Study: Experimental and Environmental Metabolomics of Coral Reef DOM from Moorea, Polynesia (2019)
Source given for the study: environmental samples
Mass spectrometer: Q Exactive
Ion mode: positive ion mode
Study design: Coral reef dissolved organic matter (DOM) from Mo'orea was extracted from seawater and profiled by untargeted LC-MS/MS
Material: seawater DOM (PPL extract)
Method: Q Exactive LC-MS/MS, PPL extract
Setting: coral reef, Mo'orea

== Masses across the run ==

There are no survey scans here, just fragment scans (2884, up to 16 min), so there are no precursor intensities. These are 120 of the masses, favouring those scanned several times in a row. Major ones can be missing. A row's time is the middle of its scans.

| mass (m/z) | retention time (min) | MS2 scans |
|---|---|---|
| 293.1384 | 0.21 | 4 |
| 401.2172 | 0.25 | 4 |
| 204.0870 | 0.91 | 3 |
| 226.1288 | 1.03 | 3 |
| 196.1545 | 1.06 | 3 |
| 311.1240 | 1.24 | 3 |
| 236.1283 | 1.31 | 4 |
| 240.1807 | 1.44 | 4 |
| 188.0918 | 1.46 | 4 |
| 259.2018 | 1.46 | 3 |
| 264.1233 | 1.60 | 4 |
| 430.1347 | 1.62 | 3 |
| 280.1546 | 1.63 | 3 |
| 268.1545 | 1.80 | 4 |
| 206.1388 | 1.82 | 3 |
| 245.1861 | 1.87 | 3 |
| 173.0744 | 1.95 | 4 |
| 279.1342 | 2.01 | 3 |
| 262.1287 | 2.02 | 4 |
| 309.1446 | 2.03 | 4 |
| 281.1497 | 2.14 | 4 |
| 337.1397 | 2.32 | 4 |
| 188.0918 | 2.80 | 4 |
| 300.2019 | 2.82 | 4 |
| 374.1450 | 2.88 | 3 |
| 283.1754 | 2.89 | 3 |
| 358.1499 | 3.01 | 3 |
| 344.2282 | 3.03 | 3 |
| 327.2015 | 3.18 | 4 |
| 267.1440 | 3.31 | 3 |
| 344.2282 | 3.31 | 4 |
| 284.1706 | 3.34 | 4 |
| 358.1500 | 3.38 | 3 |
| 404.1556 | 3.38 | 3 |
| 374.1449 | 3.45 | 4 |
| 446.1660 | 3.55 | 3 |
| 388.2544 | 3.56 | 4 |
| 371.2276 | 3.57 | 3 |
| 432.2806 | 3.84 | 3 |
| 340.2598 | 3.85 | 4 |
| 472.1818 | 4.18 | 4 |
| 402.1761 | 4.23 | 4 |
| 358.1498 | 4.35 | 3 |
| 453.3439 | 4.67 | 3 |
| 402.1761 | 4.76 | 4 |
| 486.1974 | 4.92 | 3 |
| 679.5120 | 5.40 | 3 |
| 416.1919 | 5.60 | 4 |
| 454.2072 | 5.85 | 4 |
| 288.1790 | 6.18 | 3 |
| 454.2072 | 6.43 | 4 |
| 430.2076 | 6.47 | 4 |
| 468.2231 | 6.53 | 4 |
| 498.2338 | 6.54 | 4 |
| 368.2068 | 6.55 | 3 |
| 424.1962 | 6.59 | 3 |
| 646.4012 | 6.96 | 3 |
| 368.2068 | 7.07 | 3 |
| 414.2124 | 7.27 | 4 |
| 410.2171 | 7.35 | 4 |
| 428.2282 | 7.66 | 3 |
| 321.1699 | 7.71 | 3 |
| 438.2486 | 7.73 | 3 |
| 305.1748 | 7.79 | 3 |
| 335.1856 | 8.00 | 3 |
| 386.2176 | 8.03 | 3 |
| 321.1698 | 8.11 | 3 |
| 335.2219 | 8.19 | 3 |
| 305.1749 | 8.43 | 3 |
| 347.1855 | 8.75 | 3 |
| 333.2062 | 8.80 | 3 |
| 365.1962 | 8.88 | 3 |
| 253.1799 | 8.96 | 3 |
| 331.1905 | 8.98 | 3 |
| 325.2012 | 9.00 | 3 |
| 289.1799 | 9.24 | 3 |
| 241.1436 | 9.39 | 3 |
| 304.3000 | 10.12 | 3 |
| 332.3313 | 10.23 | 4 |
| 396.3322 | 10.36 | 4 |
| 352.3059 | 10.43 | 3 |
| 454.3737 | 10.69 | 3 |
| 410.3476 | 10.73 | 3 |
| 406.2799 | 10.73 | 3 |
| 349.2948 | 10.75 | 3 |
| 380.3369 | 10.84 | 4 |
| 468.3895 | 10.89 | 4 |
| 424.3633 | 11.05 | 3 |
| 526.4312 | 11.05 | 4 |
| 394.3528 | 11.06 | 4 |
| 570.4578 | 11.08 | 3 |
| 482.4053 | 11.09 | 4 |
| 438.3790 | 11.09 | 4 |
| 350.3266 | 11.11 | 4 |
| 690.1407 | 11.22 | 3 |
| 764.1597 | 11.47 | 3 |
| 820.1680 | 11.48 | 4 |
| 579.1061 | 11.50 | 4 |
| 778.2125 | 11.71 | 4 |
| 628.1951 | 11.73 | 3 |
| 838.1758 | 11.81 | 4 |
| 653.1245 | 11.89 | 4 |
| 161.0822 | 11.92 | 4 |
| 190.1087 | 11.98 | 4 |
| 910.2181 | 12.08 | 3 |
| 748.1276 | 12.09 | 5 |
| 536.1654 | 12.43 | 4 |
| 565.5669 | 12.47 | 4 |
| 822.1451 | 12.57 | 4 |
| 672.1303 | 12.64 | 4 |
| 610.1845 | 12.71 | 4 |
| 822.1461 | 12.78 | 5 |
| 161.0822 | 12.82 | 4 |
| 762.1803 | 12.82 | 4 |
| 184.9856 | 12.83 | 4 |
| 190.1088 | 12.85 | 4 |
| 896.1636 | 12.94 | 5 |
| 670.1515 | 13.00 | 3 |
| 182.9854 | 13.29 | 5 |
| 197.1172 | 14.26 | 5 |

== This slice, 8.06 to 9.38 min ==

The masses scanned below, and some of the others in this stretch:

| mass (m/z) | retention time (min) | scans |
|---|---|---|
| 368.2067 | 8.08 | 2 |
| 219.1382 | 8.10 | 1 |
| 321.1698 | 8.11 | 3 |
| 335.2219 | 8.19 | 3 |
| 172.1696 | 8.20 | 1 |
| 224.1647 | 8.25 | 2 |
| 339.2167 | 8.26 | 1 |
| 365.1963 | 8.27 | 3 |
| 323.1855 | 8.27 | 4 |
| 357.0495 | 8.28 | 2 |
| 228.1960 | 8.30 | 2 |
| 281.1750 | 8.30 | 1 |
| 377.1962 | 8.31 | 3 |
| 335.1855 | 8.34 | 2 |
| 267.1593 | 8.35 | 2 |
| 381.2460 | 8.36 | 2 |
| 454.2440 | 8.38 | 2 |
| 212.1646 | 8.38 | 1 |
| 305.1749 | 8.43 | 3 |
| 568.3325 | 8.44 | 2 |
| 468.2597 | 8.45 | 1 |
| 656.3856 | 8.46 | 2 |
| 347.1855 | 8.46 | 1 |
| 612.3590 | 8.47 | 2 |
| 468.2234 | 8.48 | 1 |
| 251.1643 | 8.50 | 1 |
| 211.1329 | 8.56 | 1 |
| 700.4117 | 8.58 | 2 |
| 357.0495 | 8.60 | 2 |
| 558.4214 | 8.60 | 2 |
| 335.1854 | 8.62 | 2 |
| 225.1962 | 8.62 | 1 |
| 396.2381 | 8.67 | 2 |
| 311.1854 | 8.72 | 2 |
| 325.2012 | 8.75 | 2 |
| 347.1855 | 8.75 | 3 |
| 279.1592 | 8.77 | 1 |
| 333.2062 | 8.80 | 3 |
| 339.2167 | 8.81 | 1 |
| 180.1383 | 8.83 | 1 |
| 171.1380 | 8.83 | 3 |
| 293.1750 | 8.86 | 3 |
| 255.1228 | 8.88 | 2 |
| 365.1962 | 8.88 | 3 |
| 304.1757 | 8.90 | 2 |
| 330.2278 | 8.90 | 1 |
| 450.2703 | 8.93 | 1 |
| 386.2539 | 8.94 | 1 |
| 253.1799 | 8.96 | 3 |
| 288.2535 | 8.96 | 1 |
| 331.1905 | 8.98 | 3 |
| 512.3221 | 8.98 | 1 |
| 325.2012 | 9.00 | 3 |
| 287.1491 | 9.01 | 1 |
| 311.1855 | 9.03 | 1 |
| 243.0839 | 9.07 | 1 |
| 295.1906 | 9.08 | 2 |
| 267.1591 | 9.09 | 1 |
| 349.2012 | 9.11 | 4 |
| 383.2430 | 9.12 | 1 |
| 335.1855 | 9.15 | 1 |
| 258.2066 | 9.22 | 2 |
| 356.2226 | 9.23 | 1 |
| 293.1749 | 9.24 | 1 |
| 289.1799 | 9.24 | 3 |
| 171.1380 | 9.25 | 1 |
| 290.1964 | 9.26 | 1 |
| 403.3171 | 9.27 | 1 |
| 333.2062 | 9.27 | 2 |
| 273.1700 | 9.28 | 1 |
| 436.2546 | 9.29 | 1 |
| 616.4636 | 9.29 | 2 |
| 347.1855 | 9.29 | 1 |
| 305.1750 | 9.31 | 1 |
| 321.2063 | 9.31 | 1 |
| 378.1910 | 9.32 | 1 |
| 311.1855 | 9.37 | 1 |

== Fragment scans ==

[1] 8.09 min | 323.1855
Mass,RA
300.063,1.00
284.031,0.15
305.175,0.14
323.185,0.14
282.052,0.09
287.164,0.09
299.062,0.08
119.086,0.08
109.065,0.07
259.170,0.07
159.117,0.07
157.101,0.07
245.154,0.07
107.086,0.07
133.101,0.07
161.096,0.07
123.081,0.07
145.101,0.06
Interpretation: Likely formula C18H26O5 ([M+H]+, ion C18H27O5+). Some main peaks are unassigned, so the spectrum may be mixed.

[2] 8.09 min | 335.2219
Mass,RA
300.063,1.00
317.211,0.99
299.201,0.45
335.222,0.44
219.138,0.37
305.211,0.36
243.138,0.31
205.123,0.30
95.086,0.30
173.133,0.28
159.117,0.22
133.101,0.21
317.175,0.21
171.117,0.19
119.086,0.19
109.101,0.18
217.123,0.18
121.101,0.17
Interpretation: Composition C20H31O4+; not identified further. Estimated probability 1.00.
Peak assignments:
  m/z 95.086 C7H11+
  m/z 109.101 C8H13+
  m/z 119.086 C9H11+
  m/z 121.101 C9H13+
  m/z 133.101 C10H13+
  m/z 159.117 C12H15+
  m/z 171.117 C13H15+
  m/z 173.133 C13H17+
  m/z 205.123 C13H17O2+
  m/z 217.123 C14H17O2+
  m/z 219.138 C14H19O2+
  m/z 299.201 C20H27O2+
  m/z 305.211 C19H29O3+
  m/z 317.211 C20H29O3+
  m/z 335.222 C20H31O4+ (precursor)

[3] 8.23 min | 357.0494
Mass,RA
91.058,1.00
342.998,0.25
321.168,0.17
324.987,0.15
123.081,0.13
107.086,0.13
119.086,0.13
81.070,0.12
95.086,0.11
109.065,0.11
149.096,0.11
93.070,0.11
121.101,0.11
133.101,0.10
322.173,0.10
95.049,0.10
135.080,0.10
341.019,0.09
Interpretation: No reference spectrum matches. Ranked ion formulas (unconfirmed): C15H18ClN2O2S2+, score 0.16. Small ions: 149.096 C10H13O+, 135.080 C9H11O+, 133.101 C10H13+, 123.081 C8H11O+, 121.101 C9H13+, 119.086 C9H11+, 109.065 C7H9O+, 107.086 C8H11+, 95.086 C7H11+, 95.049 C6H7O+, 93.070 C7H9+, 81.070 C6H9+.

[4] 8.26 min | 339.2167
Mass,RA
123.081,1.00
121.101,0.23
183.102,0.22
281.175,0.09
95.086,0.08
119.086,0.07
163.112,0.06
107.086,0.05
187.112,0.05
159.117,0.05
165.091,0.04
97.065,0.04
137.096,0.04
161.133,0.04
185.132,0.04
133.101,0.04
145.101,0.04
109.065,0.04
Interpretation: Composition C19H31O5+; not identified further. Estimated probability 1.00.
Peak assignments:
  m/z 95.086 C7H11+
  m/z 97.065 C6H9O+
  m/z 107.086 C8H11+
  m/z 119.086 C9H11+
  m/z 121.101 C9H13+
  m/z 123.081 C8H11O+
  m/z 137.096 C9H13O+
  m/z 159.117 C12H15+
  m/z 163.112 C11H15O+
  m/z 165.091 C10H13O2+
  m/z 183.102 C10H15O3+
  m/z 281.175 C16H25O4+

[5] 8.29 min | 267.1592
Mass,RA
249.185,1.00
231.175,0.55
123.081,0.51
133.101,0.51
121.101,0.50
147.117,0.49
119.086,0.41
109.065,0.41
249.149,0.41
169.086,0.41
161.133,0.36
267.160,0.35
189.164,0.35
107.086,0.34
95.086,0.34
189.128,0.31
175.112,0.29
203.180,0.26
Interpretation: Composition C15H23O4+; not identified further. Estimated probability 0.99.
Peak assignments:
  m/z 95.086 C7H11+
  m/z 107.086 C8H11+
  m/z 109.065 C7H9O+
  m/z 119.086 C9H11+
  m/z 121.101 C9H13+
  m/z 123.081 C8H11O+
  m/z 133.101 C10H13+
  m/z 147.117 C11H15+
  m/z 161.133 C12H17+
  m/z 169.086 C9H13O3+
  m/z 175.112 C12H15O+
  m/z 189.128 C13H17O+
  m/z 189.164 C14H21+
  m/z 249.149 C15H21O3+
  m/z 267.160 C15H23O4+ (precursor)

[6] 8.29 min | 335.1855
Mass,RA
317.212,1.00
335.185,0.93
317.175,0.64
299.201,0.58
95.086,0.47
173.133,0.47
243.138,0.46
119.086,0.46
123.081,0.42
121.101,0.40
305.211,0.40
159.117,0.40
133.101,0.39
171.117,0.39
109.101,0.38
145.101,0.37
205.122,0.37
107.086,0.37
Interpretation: Composition C19H27O5+; not identified further. Estimated probability 1.00.
Peak assignments:
  m/z 95.086 C7H11+
  m/z 107.086 C8H11+
  m/z 109.101 C8H13+
  m/z 119.086 C9H11+
  m/z 121.101 C9H13+
  m/z 123.081 C8H11O+
  m/z 133.101 C10H13+
  m/z 145.101 C11H13+
  m/z 159.117 C12H15+
  m/z 171.117 C13H15+
  m/z 173.133 C13H17+
  m/z 205.122 C13H17O2+
  m/z 243.138 C16H19O2+
  m/z 317.175 C19H25O4+
  m/z 335.185 C19H27O5+ (precursor)

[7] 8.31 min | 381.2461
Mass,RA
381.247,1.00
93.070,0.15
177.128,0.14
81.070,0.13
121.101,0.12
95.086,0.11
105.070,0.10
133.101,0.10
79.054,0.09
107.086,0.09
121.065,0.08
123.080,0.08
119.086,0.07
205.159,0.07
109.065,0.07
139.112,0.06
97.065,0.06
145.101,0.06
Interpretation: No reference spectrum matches. Ranked ion formulas (unconfirmed): C22H37O3S+, score 0.56. Assuming C22H37O3S+: fragment formulas: 205.159 C14H21O+, 177.128 C12H17O+, 145.101 C11H13+, 139.112 C9H15O+, 133.101 C10H13+, 123.080 C8H11O+, 121.101 C9H13+, 121.065 C8H9O+, 119.086 C9H11+, 109.065 C7H9O+, 107.086 C8H11+, 105.070 C8H9+, 97.065 C6H9O+, 95.086 C7H11+, 93.070 C7H9+, 81.070 C6H9+, 79.054 C6H7+.

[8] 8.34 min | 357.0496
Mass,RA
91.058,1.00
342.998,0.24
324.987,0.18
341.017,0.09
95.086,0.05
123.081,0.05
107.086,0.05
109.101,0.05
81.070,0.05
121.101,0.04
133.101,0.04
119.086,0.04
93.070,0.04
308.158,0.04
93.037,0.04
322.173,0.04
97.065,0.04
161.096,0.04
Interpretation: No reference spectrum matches. Ranked ion formulas (unconfirmed): C15H18ClN2O2S2+, score 0.12. Small ions: 123.081 C8H11O+, 107.086 C8H11+, 95.086 C7H11+.

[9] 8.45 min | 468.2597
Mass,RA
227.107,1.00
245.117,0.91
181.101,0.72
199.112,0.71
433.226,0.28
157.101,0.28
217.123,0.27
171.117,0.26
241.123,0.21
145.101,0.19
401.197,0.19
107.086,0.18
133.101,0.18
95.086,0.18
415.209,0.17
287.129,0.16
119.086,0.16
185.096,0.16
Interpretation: Likely formula C24H34O8 ([M+NH4]+, ion C24H38NO8+). Estimated probability 0.94.
Peak assignments:
  m/z 95.086 C7H11+
  m/z 107.086 C8H11+
  m/z 119.086 C9H11+
  m/z 133.101 C10H13+
  m/z 145.101 C11H13+
  m/z 157.101 C12H13+
  m/z 171.117 C13H15+
  m/z 181.101 C14H13+
  m/z 185.096 C13H13O+
  m/z 199.112 C14H15O+
  m/z 217.123 C14H17O2+
  m/z 227.107 C15H15O2+
  m/z 241.123 C16H17O2+
  m/z 245.117 C15H17O3+
  m/z 401.197 C23H29O6+

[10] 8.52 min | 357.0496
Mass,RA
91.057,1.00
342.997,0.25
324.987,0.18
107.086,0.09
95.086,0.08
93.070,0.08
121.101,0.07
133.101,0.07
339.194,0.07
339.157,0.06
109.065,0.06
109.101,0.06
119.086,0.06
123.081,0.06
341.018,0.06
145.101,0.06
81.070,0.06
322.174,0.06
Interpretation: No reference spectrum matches. Ranked ion formulas (unconfirmed): C15H18ClN2O2S2+, score 0.16; C12H13N4O7S+, score 0.09. Small ions: 145.101 C11H13+, 133.101 C10H13+, 123.081 C8H11O+, 121.101 C9H13+, 119.086 C9H11+, 109.101 C8H13+, 109.065 C7H9O+, 107.086 C8H11+, 95.086 C7H11+, 93.070 C7H9+, 81.070 C6H9+.

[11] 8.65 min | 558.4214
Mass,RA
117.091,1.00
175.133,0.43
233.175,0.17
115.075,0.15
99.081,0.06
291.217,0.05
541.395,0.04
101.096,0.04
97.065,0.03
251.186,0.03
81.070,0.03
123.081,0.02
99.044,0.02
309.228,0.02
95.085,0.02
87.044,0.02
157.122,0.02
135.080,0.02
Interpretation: Tentatively PPG (9), CC(O)COC(C)COC(C)COC(C)COC(C)COC(C)COC(C)COC(C)COC(C)CO (C27H56O10, [M+NH4]+). Estimated probability 0.66.
Possible structures for C27H56O10 [M+NH4]+ (probability):
  PPG (9), CC(O)COC(C)COC(C)COC(C)COC(C)COC(C)COC(C)COC(C)COC(C)CO: 66%
  not listed: 34%
Peak assignments:
  m/z 99.081 C6H11O+
  m/z 115.075 C6H11O2+
  m/z 117.091 C6H13O2+
  m/z 175.133 C9H19O3+
  m/z 233.175 C12H25O4+
  m/z 291.217 C15H31O5+

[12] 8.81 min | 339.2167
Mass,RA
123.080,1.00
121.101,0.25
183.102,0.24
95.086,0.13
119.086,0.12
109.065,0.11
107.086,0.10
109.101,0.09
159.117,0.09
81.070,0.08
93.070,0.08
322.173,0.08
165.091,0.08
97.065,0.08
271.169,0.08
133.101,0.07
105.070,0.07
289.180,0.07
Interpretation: Composition C19H31O5+; not identified further. Estimated probability 1.00.
Peak assignments:
  m/z 81.070 C6H9+
  m/z 93.070 C7H9+
  m/z 95.086 C7H11+
  m/z 97.065 C6H9O+
  m/z 105.070 C8H9+
  m/z 107.086 C8H11+
  m/z 109.065 C7H9O+
  m/z 109.101 C8H13+
  m/z 119.086 C9H11+
  m/z 121.101 C9H13+
  m/z 123.080 C8H11O+
  m/z 133.101 C10H13+
  m/z 159.117 C12H15+
  m/z 165.091 C10H13O2+
  m/z 183.102 C10H15O3+
  m/z 271.169 C18H23O2+
  m/z 289.180 C18H25O3+

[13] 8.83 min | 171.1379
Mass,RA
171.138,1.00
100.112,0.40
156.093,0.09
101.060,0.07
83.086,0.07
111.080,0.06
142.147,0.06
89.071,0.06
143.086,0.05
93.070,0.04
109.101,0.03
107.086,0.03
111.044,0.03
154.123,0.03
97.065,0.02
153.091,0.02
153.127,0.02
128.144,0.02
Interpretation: Likely formula C10H18O2 ([M+H]+, ion C10H19O2+).

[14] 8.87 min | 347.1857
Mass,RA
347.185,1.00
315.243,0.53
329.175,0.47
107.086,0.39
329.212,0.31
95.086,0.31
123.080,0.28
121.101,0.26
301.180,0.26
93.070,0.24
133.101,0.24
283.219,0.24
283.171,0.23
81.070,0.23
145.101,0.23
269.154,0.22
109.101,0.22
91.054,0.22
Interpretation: Composition C20H27O5+; not identified further. Estimated probability 1.00.
Peak assignments:
  m/z 81.070 C6H9+
  m/z 91.054 C7H7+
  m/z 93.070 C7H9+
  m/z 95.086 C7H11+
  m/z 107.086 C8H11+
  m/z 109.101 C8H13+
  m/z 121.101 C9H13+
  m/z 123.080 C8H11O+
  m/z 133.101 C10H13+
  m/z 145.101 C11H13+
  m/z 269.154 C18H21O2+
  m/z 301.180 C19H25O3+
  m/z 329.175 C20H25O4+
  m/z 347.185 C20H27O5+ (precursor)

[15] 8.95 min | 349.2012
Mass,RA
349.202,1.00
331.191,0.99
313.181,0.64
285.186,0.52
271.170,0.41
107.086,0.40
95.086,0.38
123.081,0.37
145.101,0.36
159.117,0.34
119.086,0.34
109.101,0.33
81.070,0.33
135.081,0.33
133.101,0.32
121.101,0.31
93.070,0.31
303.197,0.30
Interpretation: Likely formula C20H28O5 ([M+H]+, ion C20H29O5+). Estimated probability 0.88.
Peak assignments:
  m/z 81.070 C6H9+
  m/z 93.070 C7H9+
  m/z 95.086 C7H11+
  m/z 107.086 C8H11+
  m/z 109.101 C8H13+
  m/z 119.086 C9H11+
  m/z 121.101 C9H13+
  m/z 123.081 C8H11O+
  m/z 133.101 C10H13+
  m/z 135.081 C9H11O+
  m/z 145.101 C11H13+
  m/z 159.117 C12H15+
  m/z 271.170 C18H23O2+
  m/z 303.197 C19H27O3+
  m/z 313.181 C20H25O3+
  m/z 331.191 C20H27O4+
  m/z 349.202 C20H29O5+ (precursor)

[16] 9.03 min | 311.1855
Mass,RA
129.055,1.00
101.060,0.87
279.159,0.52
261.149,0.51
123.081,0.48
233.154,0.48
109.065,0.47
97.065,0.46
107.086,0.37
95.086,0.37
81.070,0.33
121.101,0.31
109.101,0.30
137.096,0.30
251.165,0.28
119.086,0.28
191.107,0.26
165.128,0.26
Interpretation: Likely formula C17H26O5 ([M+H]+, ion C17H27O5+). Estimated probability 0.76.
Peak assignments:
  m/z 81.070 C6H9+
  m/z 95.086 C7H11+
  m/z 97.065 C6H9O+
  m/z 101.060 C5H9O2+
  m/z 107.086 C8H11+
  m/z 109.065 C7H9O+
  m/z 109.101 C8H13+
  m/z 119.086 C9H11+
  m/z 121.101 C9H13+
  m/z 123.081 C8H11O+
  m/z 129.055 C6H9O3+
  m/z 137.096 C9H13O+
  m/z 165.128 C11H17O+
  m/z 191.107 C12H15O2+
  m/z 233.154 C15H21O2+
  m/z 251.165 C15H23O3+
  m/z 261.149 C16H21O3+
  m/z 279.159 C16H23O4+

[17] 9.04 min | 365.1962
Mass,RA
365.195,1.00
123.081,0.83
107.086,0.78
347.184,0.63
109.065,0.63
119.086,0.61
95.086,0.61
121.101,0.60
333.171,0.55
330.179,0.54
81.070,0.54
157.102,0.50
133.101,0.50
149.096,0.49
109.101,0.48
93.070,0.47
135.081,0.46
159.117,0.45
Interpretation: Likely formula C20H28O6 ([M+H]+, ion C20H29O6+). Estimated probability 0.83.
Peak assignments:
  m/z 81.070 C6H9+
  m/z 93.070 C7H9+
  m/z 95.086 C7H11+
  m/z 107.086 C8H11+
  m/z 109.065 C7H9O+
  m/z 109.101 C8H13+
  m/z 119.086 C9H11+
  m/z 121.101 C9H13+
  m/z 123.081 C8H11O+
  m/z 133.101 C10H13+
  m/z 135.081 C9H11O+
  m/z 149.096 C10H13O+
  m/z 157.102 C12H13+
  m/z 159.117 C12H15+
  m/z 333.171 C19H25O5+
  m/z 365.195 C20H29O6+ (precursor)

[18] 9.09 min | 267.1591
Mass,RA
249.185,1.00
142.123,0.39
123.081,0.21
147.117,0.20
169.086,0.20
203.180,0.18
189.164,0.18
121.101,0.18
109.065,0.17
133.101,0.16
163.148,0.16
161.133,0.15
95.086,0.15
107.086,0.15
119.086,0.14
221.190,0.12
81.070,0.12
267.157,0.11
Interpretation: Composition C15H23O4+; not identified further. Estimated probability 0.98.
Peak assignments:
  m/z 81.070 C6H9+
  m/z 95.086 C7H11+
  m/z 107.086 C8H11+
  m/z 109.065 C7H9O+
  m/z 119.086 C9H11+
  m/z 121.101 C9H13+
  m/z 123.081 C8H11O+
  m/z 133.101 C10H13+
  m/z 147.117 C11H15+
  m/z 161.133 C12H17+
  m/z 163.148 C12H19+
  m/z 169.086 C9H13O3+
  m/z 189.164 C14H21+
  m/z 267.157 C15H23O4+ (precursor)

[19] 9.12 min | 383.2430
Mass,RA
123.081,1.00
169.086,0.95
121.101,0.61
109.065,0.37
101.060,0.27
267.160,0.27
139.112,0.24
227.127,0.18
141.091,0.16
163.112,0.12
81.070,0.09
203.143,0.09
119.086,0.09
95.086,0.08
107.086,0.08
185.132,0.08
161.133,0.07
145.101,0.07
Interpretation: Composition C21H35O6+; not identified further. Estimated probability 0.93.
Peak assignments:
  m/z 81.070 C6H9+
  m/z 95.086 C7H11+
  m/z 101.060 C5H9O2+
  m/z 107.086 C8H11+
  m/z 109.065 C7H9O+
  m/z 119.086 C9H11+
  m/z 121.101 C9H13+
  m/z 123.081 C8H11O+
  m/z 139.112 C9H15O+
  m/z 141.091 C8H13O2+
  m/z 145.101 C11H13+
  m/z 161.133 C12H17+
  m/z 163.112 C11H15O+
  m/z 169.086 C9H13O3+
  m/z 185.132 C14H17+
  m/z 203.143 C14H19O+
  m/z 227.127 C12H19O4+
  m/z 267.160 C15H23O4+

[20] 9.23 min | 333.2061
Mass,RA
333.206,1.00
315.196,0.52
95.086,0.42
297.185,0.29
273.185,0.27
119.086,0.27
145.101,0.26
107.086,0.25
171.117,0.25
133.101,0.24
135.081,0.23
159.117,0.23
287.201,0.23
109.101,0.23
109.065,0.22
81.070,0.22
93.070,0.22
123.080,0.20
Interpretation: Composition C20H29O4+; not identified further. Estimated probability 1.00.
Peak assignments:
  m/z 81.070 C6H9+
  m/z 93.070 C7H9+
  m/z 95.086 C7H11+
  m/z 107.086 C8H11+
  m/z 109.065 C7H9O+
  m/z 109.101 C8H13+
  m/z 119.086 C9H11+
  m/z 123.080 C8H11O+
  m/z 133.101 C10H13+
  m/z 135.081 C9H11O+
  m/z 145.101 C11H13+
  m/z 159.117 C12H15+
  m/z 171.117 C13H15+
  m/z 273.185 C18H25O2+
  m/z 287.201 C19H27O2+
  m/z 297.185 C20H25O2+
  m/z 315.196 C20H27O3+
  m/z 333.206 C20H29O4+ (precursor)

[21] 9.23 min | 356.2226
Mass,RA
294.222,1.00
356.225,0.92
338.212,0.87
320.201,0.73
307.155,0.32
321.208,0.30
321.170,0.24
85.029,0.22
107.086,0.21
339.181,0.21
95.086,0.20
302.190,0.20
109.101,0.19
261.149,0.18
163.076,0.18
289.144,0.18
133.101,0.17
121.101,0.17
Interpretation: Composition C22H30NO3+; not identified further. Estimated probability 0.97.
Peak assignments:
  m/z 85.029 C4H5O2+
  m/z 95.086 C7H11+
  m/z 107.086 C8H11+
  m/z 109.101 C8H13+
  m/z 121.101 C9H13+
  m/z 133.101 C10H13+
  m/z 163.076 C10H11O2+
  m/z 261.149 C16H21O3+
  m/z 294.222 C21H28N+
  m/z 320.201 C22H26NO+
  m/z 338.212 C22H28NO2+
  m/z 356.225 C22H30NO3+ (precursor)

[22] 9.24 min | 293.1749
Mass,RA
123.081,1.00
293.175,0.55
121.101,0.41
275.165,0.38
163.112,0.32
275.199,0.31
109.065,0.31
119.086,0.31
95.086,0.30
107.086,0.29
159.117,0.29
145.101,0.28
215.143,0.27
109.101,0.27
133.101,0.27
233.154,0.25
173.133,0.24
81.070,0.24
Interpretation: Composition C17H25O4+; not identified further. Estimated probability 1.00.
Peak assignments:
  m/z 81.070 C6H9+
  m/z 95.086 C7H11+
  m/z 107.086 C8H11+
  m/z 109.065 C7H9O+
  m/z 109.101 C8H13+
  m/z 119.086 C9H11+
  m/z 121.101 C9H13+
  m/z 123.081 C8H11O+
  m/z 133.101 C10H13+
  m/z 145.101 C11H13+
  m/z 159.117 C12H15+
  m/z 163.112 C11H15O+
  m/z 173.133 C13H17+
  m/z 215.143 C15H19O+
  m/z 233.154 C15H21O2+
  m/z 275.165 C17H23O3+
  m/z 293.175 C17H25O4+ (precursor)

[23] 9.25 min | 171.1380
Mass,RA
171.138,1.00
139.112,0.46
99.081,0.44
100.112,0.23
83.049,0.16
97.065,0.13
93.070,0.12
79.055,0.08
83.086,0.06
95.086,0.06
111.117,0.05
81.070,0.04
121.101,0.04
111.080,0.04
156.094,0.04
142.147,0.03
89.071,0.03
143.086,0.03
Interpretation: Likely formula C10H18O2 ([M+H]+, ion C10H19O2+). Estimated probability 0.96.
Peak assignments:
  m/z 79.055 C6H7+
  m/z 81.070 C6H9+
  m/z 83.049 C5H7O+
  m/z 83.086 C6H11+
  m/z 93.070 C7H9+
  m/z 95.086 C7H11+
  m/z 97.065 C6H9O+
  m/z 99.081 C6H11O+
  m/z 111.080 C7H11O+
  m/z 111.117 C8H15+
  m/z 121.101 C9H13+
  m/z 139.112 C9H15O+
  m/z 171.138 C10H19O2+ (precursor)

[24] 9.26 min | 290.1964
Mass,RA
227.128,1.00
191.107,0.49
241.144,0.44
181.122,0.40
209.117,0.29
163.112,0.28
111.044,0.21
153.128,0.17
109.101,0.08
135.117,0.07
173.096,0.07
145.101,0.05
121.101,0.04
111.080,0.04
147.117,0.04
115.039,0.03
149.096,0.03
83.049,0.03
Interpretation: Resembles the [M+NH4]+ spectrum of 4-Oxododecanedioic acid (O=C(O)CCCCCCCC(=O)CCC(=O)O, m/z 262.1649); the precursor differs by +C2H4. Ion C14H28NO5+, neutral C14H24O5. The formula is firmer than the structure.
Peak assignments:
  m/z 83.049 C5H7O+
  m/z 109.101 C8H13+
  m/z 111.044 C6H7O2+
  m/z 111.080 C7H11O+
  m/z 121.101 C9H13+
  m/z 135.117 C10H15+
  m/z 145.101 C11H13+
  m/z 147.117 C11H15+
  m/z 149.096 C10H13O+
  m/z 153.128 C10H17O+
  m/z 163.112 C11H15O+
  m/z 173.096 C12H13O+
  m/z 181.122 C11H17O2+
  m/z 191.107 C12H15O2+
  m/z 209.117 C12H17O3+
  m/z 227.128 C12H19O4+

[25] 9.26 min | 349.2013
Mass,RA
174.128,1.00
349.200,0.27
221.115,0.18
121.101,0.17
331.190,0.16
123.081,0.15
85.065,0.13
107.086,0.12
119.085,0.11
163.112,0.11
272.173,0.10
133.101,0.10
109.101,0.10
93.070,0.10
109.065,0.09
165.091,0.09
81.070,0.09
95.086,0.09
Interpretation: Likely formula C20H28O5 ([M+H]+, ion C20H29O5+).

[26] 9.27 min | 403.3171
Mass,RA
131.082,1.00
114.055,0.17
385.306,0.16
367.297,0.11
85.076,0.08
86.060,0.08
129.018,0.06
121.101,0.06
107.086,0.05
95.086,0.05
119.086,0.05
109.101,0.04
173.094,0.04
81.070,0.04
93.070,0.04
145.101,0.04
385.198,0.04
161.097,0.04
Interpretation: Likely formula C21H42N2O5 ([M+H]+, ion C21H43N2O5+). Estimated probability 0.94.
Peak assignments:
  m/z 81.070 C6H9+
  m/z 85.076 C4H9N2+
  m/z 86.060 C4H8NO+
  m/z 93.070 C7H9+
  m/z 95.086 C7H11+
  m/z 107.086 C8H11+
  m/z 109.101 C8H13+
  m/z 114.055 C5H8NO2+
  m/z 119.086 C9H11+
  m/z 121.101 C9H13+
  m/z 129.018 C5H5O4+
  m/z 131.082 C5H11N2O2+
  m/z 145.101 C11H13+
  m/z 161.097 C11H13O+
  m/z 367.297 C21H39N2O3+
  m/z 385.306 C21H41N2O4+

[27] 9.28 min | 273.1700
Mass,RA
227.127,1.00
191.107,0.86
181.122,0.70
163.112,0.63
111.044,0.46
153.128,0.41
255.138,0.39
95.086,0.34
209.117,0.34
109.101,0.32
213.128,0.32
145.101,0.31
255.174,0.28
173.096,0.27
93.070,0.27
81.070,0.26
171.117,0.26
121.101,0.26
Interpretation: Likely formula C14H24O5 ([M+H]+, ion C14H25O5+). Estimated probability 0.96.
Peak assignments:
  m/z 81.070 C6H9+
  m/z 93.070 C7H9+
  m/z 95.086 C7H11+
  m/z 109.101 C8H13+
  m/z 111.044 C6H7O2+
  m/z 121.101 C9H13+
  m/z 145.101 C11H13+
  m/z 153.128 C10H17O+
  m/z 163.112 C11H15O+
  m/z 171.117 C13H15+
  m/z 173.096 C12H13O+
  m/z 181.122 C11H17O2+
  m/z 191.107 C12H15O2+
  m/z 209.117 C12H17O3+

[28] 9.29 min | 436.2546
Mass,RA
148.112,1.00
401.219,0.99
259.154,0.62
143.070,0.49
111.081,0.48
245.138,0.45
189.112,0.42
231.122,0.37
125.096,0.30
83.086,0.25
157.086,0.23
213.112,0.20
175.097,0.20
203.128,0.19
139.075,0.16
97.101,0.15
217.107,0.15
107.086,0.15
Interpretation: Composition C20H38NO9+; not identified further. Estimated probability 1.00.
Peak assignments:
  m/z 83.086 C6H11+
  m/z 97.101 C7H13+
  m/z 107.086 C8H11+
  m/z 111.081 C7H11O+
  m/z 125.096 C8H13O+
  m/z 139.075 C8H11O2+
  m/z 143.070 C7H11O3+
  m/z 157.086 C8H13O3+
  m/z 175.097 C8H15O4+
  m/z 189.112 C9H17O4+
  m/z 203.128 C10H19O4+
  m/z 213.112 C11H17O4+
  m/z 217.107 C10H17O5+
  m/z 231.122 C11H19O5+
  m/z 245.138 C12H21O5+
  m/z 259.154 C13H23O5+

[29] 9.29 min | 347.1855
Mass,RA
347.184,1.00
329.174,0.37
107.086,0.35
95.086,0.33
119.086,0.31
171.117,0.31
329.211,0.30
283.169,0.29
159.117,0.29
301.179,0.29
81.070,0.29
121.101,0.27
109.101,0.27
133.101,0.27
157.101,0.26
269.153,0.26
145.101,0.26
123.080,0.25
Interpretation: Composition C20H27O5+; not identified further. Estimated probability 1.00.
Peak assignments:
  m/z 81.070 C6H9+
  m/z 95.086 C7H11+
  m/z 107.086 C8H11+
  m/z 109.101 C8H13+
  m/z 119.086 C9H11+
  m/z 121.101 C9H13+
  m/z 123.080 C8H11O+
  m/z 133.101 C10H13+
  m/z 145.101 C11H13+
  m/z 157.101 C12H13+
  m/z 159.117 C12H15+
  m/z 171.117 C13H15+
  m/z 283.169 C19H23O2+
  m/z 329.174 C20H25O4+
  m/z 347.184 C20H27O5+ (precursor)

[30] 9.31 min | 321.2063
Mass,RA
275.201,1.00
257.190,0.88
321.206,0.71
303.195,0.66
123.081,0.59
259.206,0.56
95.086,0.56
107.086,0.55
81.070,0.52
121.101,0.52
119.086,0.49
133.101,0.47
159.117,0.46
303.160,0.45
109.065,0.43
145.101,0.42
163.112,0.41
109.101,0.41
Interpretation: Likely formula C19H28O4 ([M+H]+, ion C19H29O4+). Estimated probability 0.84.
Peak assignments:
  m/z 81.070 C6H9+
  m/z 95.086 C7H11+
  m/z 107.086 C8H11+
  m/z 109.065 C7H9O+
  m/z 109.101 C8H13+
  m/z 119.086 C9H11+
  m/z 121.101 C9H13+
  m/z 123.081 C8H11O+
  m/z 133.101 C10H13+
  m/z 145.101 C11H13+
  m/z 159.117 C12H15+
  m/z 163.112 C11H15O+
  m/z 257.190 C18H25O+
  m/z 259.206 C18H27O+
  m/z 275.201 C18H27O2+
  m/z 303.195 C19H27O3+
  m/z 321.206 C19H29O4+ (precursor)

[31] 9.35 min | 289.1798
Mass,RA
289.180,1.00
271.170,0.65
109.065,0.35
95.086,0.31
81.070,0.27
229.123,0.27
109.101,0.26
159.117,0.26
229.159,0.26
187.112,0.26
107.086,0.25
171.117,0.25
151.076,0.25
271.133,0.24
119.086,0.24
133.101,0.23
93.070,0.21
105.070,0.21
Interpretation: Composition C18H25O3+; not identified further. Estimated probability 0.99.
Peak assignments:
  m/z 81.070 C6H9+
  m/z 93.070 C7H9+
  m/z 95.086 C7H11+
  m/z 105.070 C8H9+
  m/z 107.086 C8H11+
  m/z 109.065 C7H9O+
  m/z 109.101 C8H13+
  m/z 119.086 C9H11+
  m/z 133.101 C10H13+
  m/z 151.076 C9H11O2+
  m/z 159.117 C12H15+
  m/z 171.117 C13H15+
  m/z 187.112 C13H15O+
  m/z 229.123 C15H17O2+
  m/z 229.159 C16H21O+
  m/z 271.170 C18H23O2+
  m/z 289.180 C18H25O3+ (precursor)

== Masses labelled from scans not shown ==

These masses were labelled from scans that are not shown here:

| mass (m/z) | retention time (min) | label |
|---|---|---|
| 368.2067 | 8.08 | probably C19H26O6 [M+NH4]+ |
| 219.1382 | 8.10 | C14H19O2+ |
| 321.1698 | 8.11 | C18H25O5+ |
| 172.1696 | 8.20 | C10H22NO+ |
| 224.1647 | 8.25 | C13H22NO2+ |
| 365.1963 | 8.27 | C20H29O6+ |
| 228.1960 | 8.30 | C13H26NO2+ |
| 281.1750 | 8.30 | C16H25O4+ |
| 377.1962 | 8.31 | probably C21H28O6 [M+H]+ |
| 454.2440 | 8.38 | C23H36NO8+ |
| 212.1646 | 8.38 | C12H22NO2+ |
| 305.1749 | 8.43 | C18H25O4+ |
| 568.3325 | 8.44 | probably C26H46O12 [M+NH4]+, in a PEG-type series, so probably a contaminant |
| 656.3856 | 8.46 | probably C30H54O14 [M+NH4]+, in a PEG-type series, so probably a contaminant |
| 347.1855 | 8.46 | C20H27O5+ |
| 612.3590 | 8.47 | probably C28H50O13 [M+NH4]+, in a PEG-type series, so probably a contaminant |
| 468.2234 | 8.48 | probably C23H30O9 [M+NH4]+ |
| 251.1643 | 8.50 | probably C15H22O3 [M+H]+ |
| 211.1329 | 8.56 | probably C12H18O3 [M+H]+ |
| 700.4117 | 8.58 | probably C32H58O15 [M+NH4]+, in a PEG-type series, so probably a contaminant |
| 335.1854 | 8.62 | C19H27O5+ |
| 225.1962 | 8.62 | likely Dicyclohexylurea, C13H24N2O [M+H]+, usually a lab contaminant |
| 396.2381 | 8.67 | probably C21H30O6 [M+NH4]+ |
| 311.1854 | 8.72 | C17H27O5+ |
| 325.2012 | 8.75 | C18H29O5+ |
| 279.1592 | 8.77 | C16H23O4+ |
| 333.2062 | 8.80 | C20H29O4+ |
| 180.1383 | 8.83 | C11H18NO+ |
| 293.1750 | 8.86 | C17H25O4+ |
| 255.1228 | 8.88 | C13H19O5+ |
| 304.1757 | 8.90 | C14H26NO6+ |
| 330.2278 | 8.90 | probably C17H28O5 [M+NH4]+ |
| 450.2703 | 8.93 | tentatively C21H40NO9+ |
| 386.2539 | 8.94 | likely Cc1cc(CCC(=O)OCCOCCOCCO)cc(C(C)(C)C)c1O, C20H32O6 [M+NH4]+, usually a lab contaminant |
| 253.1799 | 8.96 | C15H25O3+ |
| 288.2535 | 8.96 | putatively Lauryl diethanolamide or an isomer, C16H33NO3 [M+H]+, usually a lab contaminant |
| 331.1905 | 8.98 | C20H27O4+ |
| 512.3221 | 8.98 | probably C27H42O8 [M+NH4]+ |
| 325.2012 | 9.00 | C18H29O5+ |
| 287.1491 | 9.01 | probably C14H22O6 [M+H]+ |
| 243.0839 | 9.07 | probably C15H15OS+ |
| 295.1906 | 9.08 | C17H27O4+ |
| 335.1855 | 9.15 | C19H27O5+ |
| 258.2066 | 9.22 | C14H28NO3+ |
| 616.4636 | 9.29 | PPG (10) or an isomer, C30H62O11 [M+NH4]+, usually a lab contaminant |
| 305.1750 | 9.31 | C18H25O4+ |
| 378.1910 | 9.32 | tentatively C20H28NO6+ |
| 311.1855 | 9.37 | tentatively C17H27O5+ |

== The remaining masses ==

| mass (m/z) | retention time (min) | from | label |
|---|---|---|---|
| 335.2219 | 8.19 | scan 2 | C20H31O4+ |
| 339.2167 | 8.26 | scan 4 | C19H31O5+ |
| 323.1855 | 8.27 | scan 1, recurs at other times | probably C18H26O5 [M+H]+ (the spectrum may be mixed) (perhaps background, or a peak's tail) |
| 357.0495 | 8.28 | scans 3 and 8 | unknown |
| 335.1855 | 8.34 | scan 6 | C19H27O5+ |
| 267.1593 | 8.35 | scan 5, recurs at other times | C15H23O4+ (perhaps background, or a peak's tail) |
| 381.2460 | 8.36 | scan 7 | unknown |
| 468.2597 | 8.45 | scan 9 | probably C24H34O8 [M+NH4]+ |
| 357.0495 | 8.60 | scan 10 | unknown |
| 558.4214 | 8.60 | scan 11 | tentatively PPG (9), C27H56O10 [M+NH4]+, usually a lab contaminant |
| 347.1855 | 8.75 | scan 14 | C20H27O5+ |
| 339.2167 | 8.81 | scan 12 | C19H31O5+ |
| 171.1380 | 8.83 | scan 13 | probably C10H18O2 [M+H]+ |
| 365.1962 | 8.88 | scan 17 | probably C20H28O6 [M+H]+ |
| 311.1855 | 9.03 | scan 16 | probably C17H26O5 [M+H]+ |
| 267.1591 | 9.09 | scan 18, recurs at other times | C15H23O4+ (perhaps background, or a peak's tail) |
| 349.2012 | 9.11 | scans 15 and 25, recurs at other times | probably C20H28O5 [M+H]+ (perhaps background, or a peak's tail) |
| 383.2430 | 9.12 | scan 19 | C21H35O6+ |
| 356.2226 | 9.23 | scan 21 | C22H30NO3+ |
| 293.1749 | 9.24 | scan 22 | C17H25O4+ |
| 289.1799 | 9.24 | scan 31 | C18H25O3+ |
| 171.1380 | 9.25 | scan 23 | probably C10H18O2 [M+H]+ |
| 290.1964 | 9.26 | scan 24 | probably C14H24O5 [M+NH4]+ |
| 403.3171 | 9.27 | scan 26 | probably C21H42N2O5 [M+H]+ |
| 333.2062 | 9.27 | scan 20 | C20H29O4+ |
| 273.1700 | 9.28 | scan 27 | probably C14H24O5 [M+H]+ |
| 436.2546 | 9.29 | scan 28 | C20H38NO9+ |
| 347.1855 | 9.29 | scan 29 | C20H27O5+ |
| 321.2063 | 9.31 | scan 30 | probably C19H28O4 [M+H]+ |